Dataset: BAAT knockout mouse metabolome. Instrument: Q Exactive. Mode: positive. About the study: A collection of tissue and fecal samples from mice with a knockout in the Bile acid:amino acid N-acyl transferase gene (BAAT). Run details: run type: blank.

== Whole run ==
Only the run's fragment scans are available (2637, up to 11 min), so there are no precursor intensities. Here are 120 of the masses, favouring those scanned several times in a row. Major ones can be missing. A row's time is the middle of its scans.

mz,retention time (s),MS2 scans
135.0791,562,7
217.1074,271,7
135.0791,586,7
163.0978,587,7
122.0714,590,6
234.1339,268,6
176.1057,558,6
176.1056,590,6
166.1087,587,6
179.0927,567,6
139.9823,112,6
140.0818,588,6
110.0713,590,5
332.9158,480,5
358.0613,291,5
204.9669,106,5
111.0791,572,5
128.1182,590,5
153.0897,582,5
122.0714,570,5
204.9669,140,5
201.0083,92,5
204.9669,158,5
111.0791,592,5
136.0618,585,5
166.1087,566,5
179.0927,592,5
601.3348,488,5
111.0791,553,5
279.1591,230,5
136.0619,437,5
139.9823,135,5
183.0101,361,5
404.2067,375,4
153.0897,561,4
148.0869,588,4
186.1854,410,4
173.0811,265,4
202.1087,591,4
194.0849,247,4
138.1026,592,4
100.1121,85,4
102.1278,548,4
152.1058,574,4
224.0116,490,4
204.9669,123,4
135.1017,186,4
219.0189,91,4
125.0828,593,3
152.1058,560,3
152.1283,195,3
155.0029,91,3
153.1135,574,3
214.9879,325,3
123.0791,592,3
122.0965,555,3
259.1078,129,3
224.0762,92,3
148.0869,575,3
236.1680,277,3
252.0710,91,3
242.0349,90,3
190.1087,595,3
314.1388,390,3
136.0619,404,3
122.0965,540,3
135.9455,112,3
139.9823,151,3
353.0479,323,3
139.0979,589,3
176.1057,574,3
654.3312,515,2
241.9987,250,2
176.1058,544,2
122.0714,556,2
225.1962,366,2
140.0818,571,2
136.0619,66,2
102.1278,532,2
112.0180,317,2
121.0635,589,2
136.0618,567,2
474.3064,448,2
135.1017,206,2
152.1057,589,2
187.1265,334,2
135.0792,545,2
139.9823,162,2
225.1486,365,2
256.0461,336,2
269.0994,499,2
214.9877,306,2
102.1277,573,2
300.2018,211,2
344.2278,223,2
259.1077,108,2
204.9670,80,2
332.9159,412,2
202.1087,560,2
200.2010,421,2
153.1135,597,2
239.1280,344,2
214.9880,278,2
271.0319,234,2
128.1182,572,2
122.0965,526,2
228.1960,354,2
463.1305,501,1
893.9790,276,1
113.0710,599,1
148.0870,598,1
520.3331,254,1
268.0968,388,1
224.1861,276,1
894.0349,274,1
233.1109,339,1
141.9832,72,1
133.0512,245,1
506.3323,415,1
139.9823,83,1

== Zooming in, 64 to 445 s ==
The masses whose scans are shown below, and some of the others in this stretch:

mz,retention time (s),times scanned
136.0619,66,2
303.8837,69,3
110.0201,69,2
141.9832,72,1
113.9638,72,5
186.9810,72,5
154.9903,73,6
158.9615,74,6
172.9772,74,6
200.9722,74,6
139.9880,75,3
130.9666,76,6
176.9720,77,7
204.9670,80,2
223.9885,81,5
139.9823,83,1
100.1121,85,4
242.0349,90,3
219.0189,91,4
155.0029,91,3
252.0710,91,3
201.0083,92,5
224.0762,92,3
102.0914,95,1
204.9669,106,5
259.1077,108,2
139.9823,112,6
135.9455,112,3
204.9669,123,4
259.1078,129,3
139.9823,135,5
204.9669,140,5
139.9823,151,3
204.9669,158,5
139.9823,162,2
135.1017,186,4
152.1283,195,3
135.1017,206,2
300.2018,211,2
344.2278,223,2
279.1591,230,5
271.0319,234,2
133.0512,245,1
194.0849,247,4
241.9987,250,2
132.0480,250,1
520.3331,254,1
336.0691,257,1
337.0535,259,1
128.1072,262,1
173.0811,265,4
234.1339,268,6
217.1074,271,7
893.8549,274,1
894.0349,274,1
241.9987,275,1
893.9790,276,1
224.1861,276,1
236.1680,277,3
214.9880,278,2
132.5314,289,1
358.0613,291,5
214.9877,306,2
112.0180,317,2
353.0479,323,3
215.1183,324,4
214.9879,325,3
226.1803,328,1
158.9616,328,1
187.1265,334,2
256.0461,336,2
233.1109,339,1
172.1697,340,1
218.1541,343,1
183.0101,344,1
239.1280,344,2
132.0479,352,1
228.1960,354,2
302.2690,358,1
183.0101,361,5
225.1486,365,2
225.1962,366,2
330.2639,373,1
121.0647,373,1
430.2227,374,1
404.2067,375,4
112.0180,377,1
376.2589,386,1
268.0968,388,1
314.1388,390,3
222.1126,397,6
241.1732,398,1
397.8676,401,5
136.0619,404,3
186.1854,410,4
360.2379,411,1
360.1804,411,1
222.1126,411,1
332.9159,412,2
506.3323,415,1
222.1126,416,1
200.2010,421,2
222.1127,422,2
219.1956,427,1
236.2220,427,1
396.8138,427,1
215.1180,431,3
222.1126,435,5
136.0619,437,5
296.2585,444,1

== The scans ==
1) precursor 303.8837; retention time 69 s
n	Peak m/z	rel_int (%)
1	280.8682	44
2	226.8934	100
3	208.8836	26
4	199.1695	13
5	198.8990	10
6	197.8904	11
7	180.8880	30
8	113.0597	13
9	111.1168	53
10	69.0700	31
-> Likely inorganic or metal-containing ion.

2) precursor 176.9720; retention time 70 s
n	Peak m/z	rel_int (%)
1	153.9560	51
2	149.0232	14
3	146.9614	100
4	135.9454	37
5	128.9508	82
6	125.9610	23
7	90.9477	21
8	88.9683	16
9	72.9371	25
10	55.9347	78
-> Likely inorganic or metal-containing ion.

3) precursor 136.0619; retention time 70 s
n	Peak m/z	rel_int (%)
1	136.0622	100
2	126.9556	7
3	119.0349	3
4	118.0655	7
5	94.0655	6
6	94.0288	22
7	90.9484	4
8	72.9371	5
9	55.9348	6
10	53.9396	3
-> Best ion formula, uncertain: C5H6N5+.

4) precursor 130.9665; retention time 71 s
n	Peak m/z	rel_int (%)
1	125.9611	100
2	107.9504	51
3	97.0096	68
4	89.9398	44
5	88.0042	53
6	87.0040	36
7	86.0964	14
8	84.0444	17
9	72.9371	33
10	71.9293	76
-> Probably not a sample metabolite as such: iron adduct ion, FeC2H5NO2+.

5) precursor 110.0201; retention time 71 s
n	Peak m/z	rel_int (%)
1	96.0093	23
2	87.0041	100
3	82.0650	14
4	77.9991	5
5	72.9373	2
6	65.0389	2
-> Likely inorganic or metal-containing ion. A better scan would help confirm this.

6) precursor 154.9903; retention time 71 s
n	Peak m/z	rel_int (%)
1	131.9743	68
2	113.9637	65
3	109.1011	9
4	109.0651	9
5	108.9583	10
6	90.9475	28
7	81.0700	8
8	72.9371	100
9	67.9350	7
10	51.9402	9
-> Likely inorganic or metal-containing ion.

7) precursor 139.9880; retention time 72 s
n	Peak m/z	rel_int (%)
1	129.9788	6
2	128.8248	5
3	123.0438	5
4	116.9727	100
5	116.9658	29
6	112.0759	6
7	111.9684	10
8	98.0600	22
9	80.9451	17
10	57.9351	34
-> Likely inorganic or metal-containing ion. A better scan would help confirm this.

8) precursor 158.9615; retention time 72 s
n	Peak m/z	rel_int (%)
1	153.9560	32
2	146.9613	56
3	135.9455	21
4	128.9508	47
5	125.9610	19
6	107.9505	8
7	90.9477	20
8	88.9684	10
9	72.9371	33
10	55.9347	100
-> Likely salt cluster ion.

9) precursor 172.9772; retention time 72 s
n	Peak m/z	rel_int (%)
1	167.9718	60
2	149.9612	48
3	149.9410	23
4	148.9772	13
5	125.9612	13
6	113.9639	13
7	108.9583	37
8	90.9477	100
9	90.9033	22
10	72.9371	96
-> Likely inorganic or metal-containing ion.

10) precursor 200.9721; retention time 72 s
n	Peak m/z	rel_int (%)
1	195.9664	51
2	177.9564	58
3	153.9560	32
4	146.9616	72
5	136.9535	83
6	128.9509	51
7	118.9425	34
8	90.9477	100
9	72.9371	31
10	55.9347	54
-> Likely inorganic or metal-containing ion.

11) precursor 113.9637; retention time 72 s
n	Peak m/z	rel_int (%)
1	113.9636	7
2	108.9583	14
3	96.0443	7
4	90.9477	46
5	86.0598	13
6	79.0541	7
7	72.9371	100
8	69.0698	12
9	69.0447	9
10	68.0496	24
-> Probably not a sample metabolite as such: iron adduct ion, FeC2H4NO+.

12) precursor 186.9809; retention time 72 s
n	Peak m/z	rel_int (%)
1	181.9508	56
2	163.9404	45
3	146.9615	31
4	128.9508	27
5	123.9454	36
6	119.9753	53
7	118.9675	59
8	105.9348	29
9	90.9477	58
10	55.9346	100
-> Likely inorganic or metal-containing ion.

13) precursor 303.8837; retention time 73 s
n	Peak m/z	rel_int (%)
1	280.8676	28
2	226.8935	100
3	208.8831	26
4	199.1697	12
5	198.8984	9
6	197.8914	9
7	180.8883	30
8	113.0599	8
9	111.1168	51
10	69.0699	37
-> Likely inorganic or metal-containing ion.

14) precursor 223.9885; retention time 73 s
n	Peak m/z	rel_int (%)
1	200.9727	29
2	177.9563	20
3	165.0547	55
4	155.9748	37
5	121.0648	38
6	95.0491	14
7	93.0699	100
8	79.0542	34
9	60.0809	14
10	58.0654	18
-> Likely inorganic or metal-containing ion. A better scan would help confirm this.

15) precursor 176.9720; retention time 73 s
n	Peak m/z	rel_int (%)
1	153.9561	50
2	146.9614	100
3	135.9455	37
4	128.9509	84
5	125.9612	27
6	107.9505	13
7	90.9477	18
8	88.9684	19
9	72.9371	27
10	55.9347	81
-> Likely inorganic or metal-containing ion.

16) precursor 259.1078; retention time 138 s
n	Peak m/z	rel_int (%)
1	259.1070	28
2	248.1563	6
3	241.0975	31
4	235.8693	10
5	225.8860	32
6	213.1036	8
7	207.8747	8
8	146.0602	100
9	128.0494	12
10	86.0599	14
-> Tentatively 4-(quinoline-2-carbonylamino)butanoic acid, O=C(O)CCCNC(=O)c1ccc2ccccc2n1 (C14H14N2O3, [M+H]+).
Peak assignments:
  259.1070 precursor
  241.0975 C14H13N2O2+ loss of H2O
  146.0602 C9H8NO+
  128.0494 C9H6N+
  86.0599 C4H8NO+
Ranked candidates for C14H14N2O3 [M+H]+:
  0.68 4-(quinoline-2-carbonylamino)butanoic acid, O=C(O)CCCNC(=O)c1ccc2ccccc2n1
  0.04 4-(isoquinoline-1-carbonylamino)butanoic acid, O=C(O)CCCNC(=O)c1nccc2ccccc12
  0.28 not listed

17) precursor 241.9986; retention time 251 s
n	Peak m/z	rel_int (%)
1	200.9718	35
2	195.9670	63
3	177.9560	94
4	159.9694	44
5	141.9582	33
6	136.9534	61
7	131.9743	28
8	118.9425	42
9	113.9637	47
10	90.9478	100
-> Likely inorganic or metal-containing ion.

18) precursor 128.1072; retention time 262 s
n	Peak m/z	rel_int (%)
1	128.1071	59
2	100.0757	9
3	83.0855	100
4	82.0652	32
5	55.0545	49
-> Composition C7H14NO+; not identified further.
Peak assignments:
  128.1071 precursor
  100.0757 C5H10NO+ loss of C2H4
  83.0855 C6H11+ loss of CH3NO
  82.0652 C5H8N+ loss of C2H6O
  55.0545 C4H7+ loss of C3H7NO
Ranked candidates for C7H13NO [M+H]+:
  0.42 N-Cyclohexylformamide, O=CNC1CCCCC1
  0.58 not listed

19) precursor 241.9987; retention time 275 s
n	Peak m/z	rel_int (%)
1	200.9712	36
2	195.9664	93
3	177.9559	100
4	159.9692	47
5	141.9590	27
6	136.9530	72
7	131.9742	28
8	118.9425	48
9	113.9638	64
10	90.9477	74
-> Likely inorganic or metal-containing ion.

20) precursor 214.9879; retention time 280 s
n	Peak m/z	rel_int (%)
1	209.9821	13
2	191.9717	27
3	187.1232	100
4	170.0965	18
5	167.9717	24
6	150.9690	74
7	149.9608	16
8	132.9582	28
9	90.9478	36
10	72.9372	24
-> Likely inorganic or metal-containing ion.

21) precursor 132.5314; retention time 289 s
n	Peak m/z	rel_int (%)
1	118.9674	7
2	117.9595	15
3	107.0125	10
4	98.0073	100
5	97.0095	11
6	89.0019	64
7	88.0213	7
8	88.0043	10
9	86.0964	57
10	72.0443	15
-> Unknown.

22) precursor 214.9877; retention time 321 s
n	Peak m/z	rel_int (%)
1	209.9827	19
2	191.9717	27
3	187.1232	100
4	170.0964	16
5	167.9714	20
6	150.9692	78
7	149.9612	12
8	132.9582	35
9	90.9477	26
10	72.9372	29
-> Likely inorganic or metal-containing ion.

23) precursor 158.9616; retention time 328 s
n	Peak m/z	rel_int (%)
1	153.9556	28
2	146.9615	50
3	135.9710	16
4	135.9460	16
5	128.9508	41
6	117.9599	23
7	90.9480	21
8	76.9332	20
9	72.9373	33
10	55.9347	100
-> Likely salt cluster ion.

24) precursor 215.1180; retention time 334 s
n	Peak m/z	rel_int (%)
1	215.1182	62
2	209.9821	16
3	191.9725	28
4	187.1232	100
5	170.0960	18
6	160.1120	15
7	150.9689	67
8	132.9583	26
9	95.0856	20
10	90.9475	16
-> Best ion formula, uncertain: C13H15N2O+. This spectrum alone may not be enough to confirm it.

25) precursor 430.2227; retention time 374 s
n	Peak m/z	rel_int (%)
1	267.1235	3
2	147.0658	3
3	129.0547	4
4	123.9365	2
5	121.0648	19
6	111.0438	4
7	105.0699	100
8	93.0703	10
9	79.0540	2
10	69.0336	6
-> The ion is best explained as C24H32NO6+.
Peak assignments:
  121.0648 C8H9O+
  105.0699 C8H9+
  93.0703 C7H9+
  69.0336 C4H5O+

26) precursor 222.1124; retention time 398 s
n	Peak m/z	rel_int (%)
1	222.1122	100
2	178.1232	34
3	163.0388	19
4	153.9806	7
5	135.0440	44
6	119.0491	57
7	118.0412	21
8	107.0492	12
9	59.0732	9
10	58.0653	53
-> Composition C12H16NO3+; not identified further.
Peak assignments:
  222.1122 precursor
  178.1232 C11H16NO+ loss of CO2
  163.0388 C9H7O3+ loss of C3H9N
  135.0440 C8H7O2+ loss of C4H9NO
  119.0491 C8H7O+
  118.0412 C8H6O+•
  107.0492 C7H7O+
  58.0653 C3H8N+

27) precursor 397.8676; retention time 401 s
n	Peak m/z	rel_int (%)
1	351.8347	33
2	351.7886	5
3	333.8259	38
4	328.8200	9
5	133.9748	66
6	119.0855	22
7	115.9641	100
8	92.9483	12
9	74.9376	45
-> Likely inorganic or metal-containing ion.

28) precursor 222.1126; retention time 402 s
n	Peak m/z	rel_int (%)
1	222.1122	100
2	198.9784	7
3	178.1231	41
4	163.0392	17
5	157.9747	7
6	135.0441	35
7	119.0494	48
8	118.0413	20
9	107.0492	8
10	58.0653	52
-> Composition C12H16NO3+; not identified further.
Peak assignments:
  222.1122 precursor
  178.1231 C11H16NO+ loss of CO2
  163.0392 C9H7O3+ loss of C3H9N
  135.0441 C8H7O2+ loss of C4H9NO
  119.0494 C8H7O+
  118.0413 C8H6O+•
  107.0492 C7H7O+
  58.0653 C3H8N+

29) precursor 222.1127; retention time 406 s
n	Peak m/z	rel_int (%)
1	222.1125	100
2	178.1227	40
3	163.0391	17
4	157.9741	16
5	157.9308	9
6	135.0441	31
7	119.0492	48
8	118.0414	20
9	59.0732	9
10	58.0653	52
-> Composition C12H16NO3+; not identified further.
Peak assignments:
  222.1125 precursor
  178.1227 C11H16NO+ loss of CO2
  163.0391 C9H7O3+ loss of C3H9N
  135.0441 C8H7O2+ loss of C4H9NO
  119.0492 C8H7O+
  118.0414 C8H6O+•
  58.0653 C3H8N+

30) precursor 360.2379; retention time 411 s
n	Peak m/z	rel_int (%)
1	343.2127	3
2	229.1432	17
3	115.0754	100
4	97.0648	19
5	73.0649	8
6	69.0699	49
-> Best ion formula, uncertain: C18H34NO6+.
Peak assignments:
  229.1432 C12H21O4+
  115.0754 C6H11O2+
  97.0648 C6H9O+
  73.0649 C4H9O+
  69.0699 C5H9+

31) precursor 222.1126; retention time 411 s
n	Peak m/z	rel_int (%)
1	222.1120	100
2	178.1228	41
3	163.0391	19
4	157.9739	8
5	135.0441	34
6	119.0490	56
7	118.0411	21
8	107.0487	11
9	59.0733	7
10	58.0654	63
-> Composition C12H16NO3+; not identified further.
Peak assignments:
  222.1120 precursor
  178.1228 C11H16NO+ loss of CO2
  163.0391 C9H7O3+ loss of C3H9N
  135.0441 C8H7O2+ loss of C4H9NO
  119.0490 C8H7O+
  118.0411 C8H6O+•
  107.0487 C7H7O+
  58.0654 C3H8N+

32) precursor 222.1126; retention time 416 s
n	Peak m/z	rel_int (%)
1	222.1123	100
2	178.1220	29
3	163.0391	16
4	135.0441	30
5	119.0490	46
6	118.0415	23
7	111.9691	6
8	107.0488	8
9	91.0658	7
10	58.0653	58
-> Composition C12H16NO3+; not identified further.
Peak assignments:
  222.1123 precursor
  178.1220 C11H16NO+ loss of CO2
  163.0391 C9H7O3+ loss of C3H9N
  135.0441 C8H7O2+ loss of C4H9NO
  119.0490 C8H7O+
  118.0415 C8H6O+•
  107.0488 C7H7O+
  58.0653 C3H8N+

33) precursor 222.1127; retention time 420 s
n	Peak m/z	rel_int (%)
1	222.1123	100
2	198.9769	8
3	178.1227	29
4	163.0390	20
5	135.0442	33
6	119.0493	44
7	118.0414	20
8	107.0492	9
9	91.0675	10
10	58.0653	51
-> Composition C12H16NO3+; not identified further.
Peak assignments:
  222.1123 precursor
  178.1227 C11H16NO+ loss of CO2
  163.0390 C9H7O3+ loss of C3H9N
  135.0442 C8H7O2+ loss of C4H9NO
  119.0493 C8H7O+
  118.0414 C8H6O+•
  107.0492 C7H7O+
  58.0653 C3H8N+

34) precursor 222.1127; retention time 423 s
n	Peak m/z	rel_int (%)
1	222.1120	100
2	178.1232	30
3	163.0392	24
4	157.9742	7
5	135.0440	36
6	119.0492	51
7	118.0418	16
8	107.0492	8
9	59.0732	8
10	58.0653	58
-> Composition C12H16NO3+; not identified further.
Peak assignments:
  222.1120 precursor
  178.1232 C11H16NO+ loss of CO2
  163.0392 C9H7O3+ loss of C3H9N
  135.0440 C8H7O2+ loss of C4H9NO
  119.0492 C8H7O+
  118.0418 C8H6O+•
  107.0492 C7H7O+
  58.0653 C3H8N+

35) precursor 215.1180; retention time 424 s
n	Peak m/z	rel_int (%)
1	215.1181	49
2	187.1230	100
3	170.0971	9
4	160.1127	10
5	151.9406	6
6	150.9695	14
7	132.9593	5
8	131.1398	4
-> Composition C13H15N2O+; not identified further.
Peak assignments:
  215.1181 precursor
  187.1230 C12H15N2+ loss of CO
  170.0971 C12H12N+ loss of CH3NO
  160.1127 C11H14N+ loss of C2HNO

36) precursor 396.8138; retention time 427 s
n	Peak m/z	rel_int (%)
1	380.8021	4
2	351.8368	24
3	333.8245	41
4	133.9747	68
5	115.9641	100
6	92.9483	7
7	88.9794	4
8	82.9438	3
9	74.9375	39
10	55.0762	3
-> Likely inorganic or metal-containing ion.

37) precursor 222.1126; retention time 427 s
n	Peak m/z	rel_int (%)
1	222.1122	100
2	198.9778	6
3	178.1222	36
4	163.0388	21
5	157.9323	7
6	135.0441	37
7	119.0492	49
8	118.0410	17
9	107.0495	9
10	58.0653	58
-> Composition C12H16NO3+; not identified further.
Peak assignments:
  222.1122 precursor
  178.1222 C11H16NO+ loss of CO2
  163.0388 C9H7O3+ loss of C3H9N
  135.0441 C8H7O2+ loss of C4H9NO
  119.0492 C8H7O+
  118.0410 C8H6O+•
  107.0495 C7H7O+
  58.0653 C3H8N+

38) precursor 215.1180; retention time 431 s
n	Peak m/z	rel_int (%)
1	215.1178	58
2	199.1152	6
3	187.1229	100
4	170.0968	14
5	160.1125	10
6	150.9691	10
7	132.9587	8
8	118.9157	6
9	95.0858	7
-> Composition C13H15N2O+; not identified further.
Peak assignments:
  215.1178 precursor
  187.1229 C12H15N2+ loss of CO
  170.0968 C12H12N+ loss of CH3NO
  160.1125 C11H14N+ loss of C2HNO
  95.0858 C7H11+

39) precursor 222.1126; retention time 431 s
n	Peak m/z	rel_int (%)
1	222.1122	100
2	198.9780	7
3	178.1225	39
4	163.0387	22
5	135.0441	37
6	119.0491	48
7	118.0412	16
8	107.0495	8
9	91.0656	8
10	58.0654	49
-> Composition C12H16NO3+; not identified further.
Peak assignments:
  222.1122 precursor
  178.1225 C11H16NO+ loss of CO2
  163.0387 C9H7O3+ loss of C3H9N
  135.0441 C8H7O2+ loss of C4H9NO
  119.0491 C8H7O+
  118.0412 C8H6O+•
  107.0495 C7H7O+
  58.0654 C3H8N+

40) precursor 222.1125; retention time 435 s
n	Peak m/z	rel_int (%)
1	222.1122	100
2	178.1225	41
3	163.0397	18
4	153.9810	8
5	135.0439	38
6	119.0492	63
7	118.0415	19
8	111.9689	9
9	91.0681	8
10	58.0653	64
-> Composition C12H16NO3+; not identified further.
Peak assignments:
  222.1122 precursor
  178.1225 C11H16NO+ loss of CO2
  163.0397 C9H7O3+ loss of C3H9N
  135.0439 C8H7O2+ loss of C4H9NO
  119.0492 C8H7O+
  118.0415 C8H6O+•
  58.0653 C3H8N+

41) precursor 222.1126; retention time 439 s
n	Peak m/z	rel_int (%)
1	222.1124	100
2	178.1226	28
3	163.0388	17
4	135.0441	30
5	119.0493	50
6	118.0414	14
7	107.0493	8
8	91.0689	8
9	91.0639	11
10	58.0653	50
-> Composition C12H16NO3+; not identified further.
Peak assignments:
  222.1124 precursor
  178.1226 C11H16NO+ loss of CO2
  163.0388 C9H7O3+ loss of C3H9N
  135.0441 C8H7O2+ loss of C4H9NO
  119.0493 C8H7O+
  118.0414 C8H6O+•
  107.0493 C7H7O+
  58.0653 C3H8N+

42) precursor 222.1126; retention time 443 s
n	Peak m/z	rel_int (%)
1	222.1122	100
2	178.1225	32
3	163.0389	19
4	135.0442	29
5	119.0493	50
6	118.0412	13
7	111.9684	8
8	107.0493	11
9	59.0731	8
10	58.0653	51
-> Composition C12H16NO3+; not identified further.
Peak assignments:
  222.1122 precursor
  178.1225 C11H16NO+ loss of CO2
  163.0389 C9H7O3+ loss of C3H9N
  135.0442 C8H7O2+ loss of C4H9NO
  119.0493 C8H7O+
  118.0412 C8H6O+•
  107.0493 C7H7O+
  58.0653 C3H8N+

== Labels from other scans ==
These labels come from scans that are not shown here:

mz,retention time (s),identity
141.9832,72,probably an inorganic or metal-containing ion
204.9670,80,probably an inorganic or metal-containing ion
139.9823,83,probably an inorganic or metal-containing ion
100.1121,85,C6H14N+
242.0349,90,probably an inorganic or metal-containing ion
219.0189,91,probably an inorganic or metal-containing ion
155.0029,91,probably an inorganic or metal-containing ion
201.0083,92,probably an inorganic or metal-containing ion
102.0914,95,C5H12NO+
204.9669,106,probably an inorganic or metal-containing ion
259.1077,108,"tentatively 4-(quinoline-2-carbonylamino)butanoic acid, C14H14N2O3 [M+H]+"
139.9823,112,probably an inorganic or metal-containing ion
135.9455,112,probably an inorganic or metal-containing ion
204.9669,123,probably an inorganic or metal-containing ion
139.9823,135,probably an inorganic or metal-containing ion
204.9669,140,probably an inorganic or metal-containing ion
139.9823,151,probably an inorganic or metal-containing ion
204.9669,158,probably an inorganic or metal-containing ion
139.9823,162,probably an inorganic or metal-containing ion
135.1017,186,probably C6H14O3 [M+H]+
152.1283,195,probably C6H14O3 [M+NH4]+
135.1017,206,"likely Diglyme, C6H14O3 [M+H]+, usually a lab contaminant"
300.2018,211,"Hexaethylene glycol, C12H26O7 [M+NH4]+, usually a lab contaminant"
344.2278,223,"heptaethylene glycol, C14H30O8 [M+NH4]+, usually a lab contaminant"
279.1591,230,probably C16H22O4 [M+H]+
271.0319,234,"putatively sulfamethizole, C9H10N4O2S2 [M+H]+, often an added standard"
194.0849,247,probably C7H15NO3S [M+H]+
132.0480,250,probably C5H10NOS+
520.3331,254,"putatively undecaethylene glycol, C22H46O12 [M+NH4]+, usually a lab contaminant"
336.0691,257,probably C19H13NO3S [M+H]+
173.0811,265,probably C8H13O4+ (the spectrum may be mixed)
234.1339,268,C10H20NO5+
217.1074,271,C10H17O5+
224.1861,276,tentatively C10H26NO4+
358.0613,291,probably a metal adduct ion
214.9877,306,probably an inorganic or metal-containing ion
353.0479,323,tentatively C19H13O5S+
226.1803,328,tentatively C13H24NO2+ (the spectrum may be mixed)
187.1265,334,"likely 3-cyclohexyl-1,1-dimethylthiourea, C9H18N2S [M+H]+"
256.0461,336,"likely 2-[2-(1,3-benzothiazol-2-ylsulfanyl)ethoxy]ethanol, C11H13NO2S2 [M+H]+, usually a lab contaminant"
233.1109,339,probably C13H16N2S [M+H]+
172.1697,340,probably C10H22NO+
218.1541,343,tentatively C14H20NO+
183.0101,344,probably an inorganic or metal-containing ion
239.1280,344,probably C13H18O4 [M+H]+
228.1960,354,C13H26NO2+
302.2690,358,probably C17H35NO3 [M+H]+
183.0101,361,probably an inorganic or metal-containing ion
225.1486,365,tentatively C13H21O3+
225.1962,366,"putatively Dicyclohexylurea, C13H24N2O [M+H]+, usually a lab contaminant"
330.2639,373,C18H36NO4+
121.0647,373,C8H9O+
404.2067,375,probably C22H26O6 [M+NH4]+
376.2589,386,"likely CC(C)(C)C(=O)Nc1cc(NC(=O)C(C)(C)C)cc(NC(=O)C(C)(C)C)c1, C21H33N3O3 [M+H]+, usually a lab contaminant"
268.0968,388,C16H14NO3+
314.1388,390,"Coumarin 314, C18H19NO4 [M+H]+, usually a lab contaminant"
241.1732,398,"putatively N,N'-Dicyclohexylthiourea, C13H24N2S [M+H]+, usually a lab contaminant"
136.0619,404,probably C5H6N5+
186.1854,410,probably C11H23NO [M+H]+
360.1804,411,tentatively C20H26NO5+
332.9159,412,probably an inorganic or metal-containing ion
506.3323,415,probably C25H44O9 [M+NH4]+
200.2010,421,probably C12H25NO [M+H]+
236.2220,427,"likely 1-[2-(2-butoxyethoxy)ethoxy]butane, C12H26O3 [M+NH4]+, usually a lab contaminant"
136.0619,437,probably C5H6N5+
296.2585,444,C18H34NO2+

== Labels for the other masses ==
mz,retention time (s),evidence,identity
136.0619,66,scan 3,tentatively C5H6N5+
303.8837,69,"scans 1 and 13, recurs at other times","probably an inorganic or metal-containing ion (perhaps background, or a peak's tail)"
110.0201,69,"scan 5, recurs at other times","probably an inorganic or metal-containing ion (perhaps background, or a peak's tail)"
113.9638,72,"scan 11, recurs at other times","probably an iron adduct ion (perhaps background, or a peak's tail)"
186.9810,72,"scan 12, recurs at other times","probably an inorganic or metal-containing ion (perhaps background, or a peak's tail)"
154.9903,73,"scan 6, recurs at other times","probably an inorganic or metal-containing ion (perhaps background, or a peak's tail)"
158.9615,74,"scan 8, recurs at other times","probably a salt cluster ion (perhaps background, or a peak's tail)"
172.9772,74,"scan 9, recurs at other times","probably an inorganic or metal-containing ion (perhaps background, or a peak's tail)"
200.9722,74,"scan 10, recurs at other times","probably an inorganic or metal-containing ion (perhaps background, or a peak's tail)"
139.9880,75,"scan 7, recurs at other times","probably an inorganic or metal-containing ion (perhaps background, or a peak's tail)"
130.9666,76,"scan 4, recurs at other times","probably an iron adduct ion (perhaps background, or a peak's tail)"
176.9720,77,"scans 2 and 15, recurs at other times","probably an inorganic or metal-containing ion (perhaps background, or a peak's tail)"
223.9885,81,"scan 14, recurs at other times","probably an inorganic or metal-containing ion (perhaps background, or a peak's tail)"
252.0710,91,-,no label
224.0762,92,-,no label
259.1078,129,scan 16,"tentatively 4-(quinoline-2-carbonylamino)butanoic acid, C14H14N2O3 [M+H]+"
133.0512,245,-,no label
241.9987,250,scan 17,probably an inorganic or metal-containing ion
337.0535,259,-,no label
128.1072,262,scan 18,C7H14NO+
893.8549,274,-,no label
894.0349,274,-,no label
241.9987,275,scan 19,probably an inorganic or metal-containing ion
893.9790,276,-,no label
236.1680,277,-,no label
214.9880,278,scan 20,probably an inorganic or metal-containing ion
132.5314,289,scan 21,no label
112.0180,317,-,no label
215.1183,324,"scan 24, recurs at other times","tentatively C13H15N2O+ (perhaps background, or a peak's tail)"
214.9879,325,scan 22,probably an inorganic or metal-containing ion
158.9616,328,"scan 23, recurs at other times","probably a salt cluster ion (perhaps background, or a peak's tail)"
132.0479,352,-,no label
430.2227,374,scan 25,C24H32NO6+
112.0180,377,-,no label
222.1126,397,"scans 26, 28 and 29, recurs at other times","C12H16NO3+ (perhaps background, or a peak's tail)"
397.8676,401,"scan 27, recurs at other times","probably an inorganic or metal-containing ion (perhaps background, or a peak's tail)"
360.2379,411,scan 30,tentatively C18H34NO6+
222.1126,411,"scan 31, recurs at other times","C12H16NO3+ (perhaps background, or a peak's tail)"
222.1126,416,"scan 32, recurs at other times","C12H16NO3+ (perhaps background, or a peak's tail)"
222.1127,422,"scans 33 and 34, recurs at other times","C12H16NO3+ (perhaps background, or a peak's tail)"
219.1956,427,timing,"probably [M+H]+ of the molecule that gives 236.2220 (likely 1-[2-(2-butoxyethoxy)ethoxy]butane), usually a lab contaminant"
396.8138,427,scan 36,probably an inorganic or metal-containing ion
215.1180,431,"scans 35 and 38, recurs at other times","C13H15N2O+ (perhaps background, or a peak's tail)"
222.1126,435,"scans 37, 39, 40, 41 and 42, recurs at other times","C12H16NO3+ (perhaps background, or a peak's tail)"

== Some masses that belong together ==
- At 427 s, 2 masses probably come from one molecule, likely 1-[2-(2-butoxyethoxy)ethoxy]butane (C12H26O3), usually a lab contaminant: 236.2220 [M+NH4]+ and 219.1956 [M+H]+.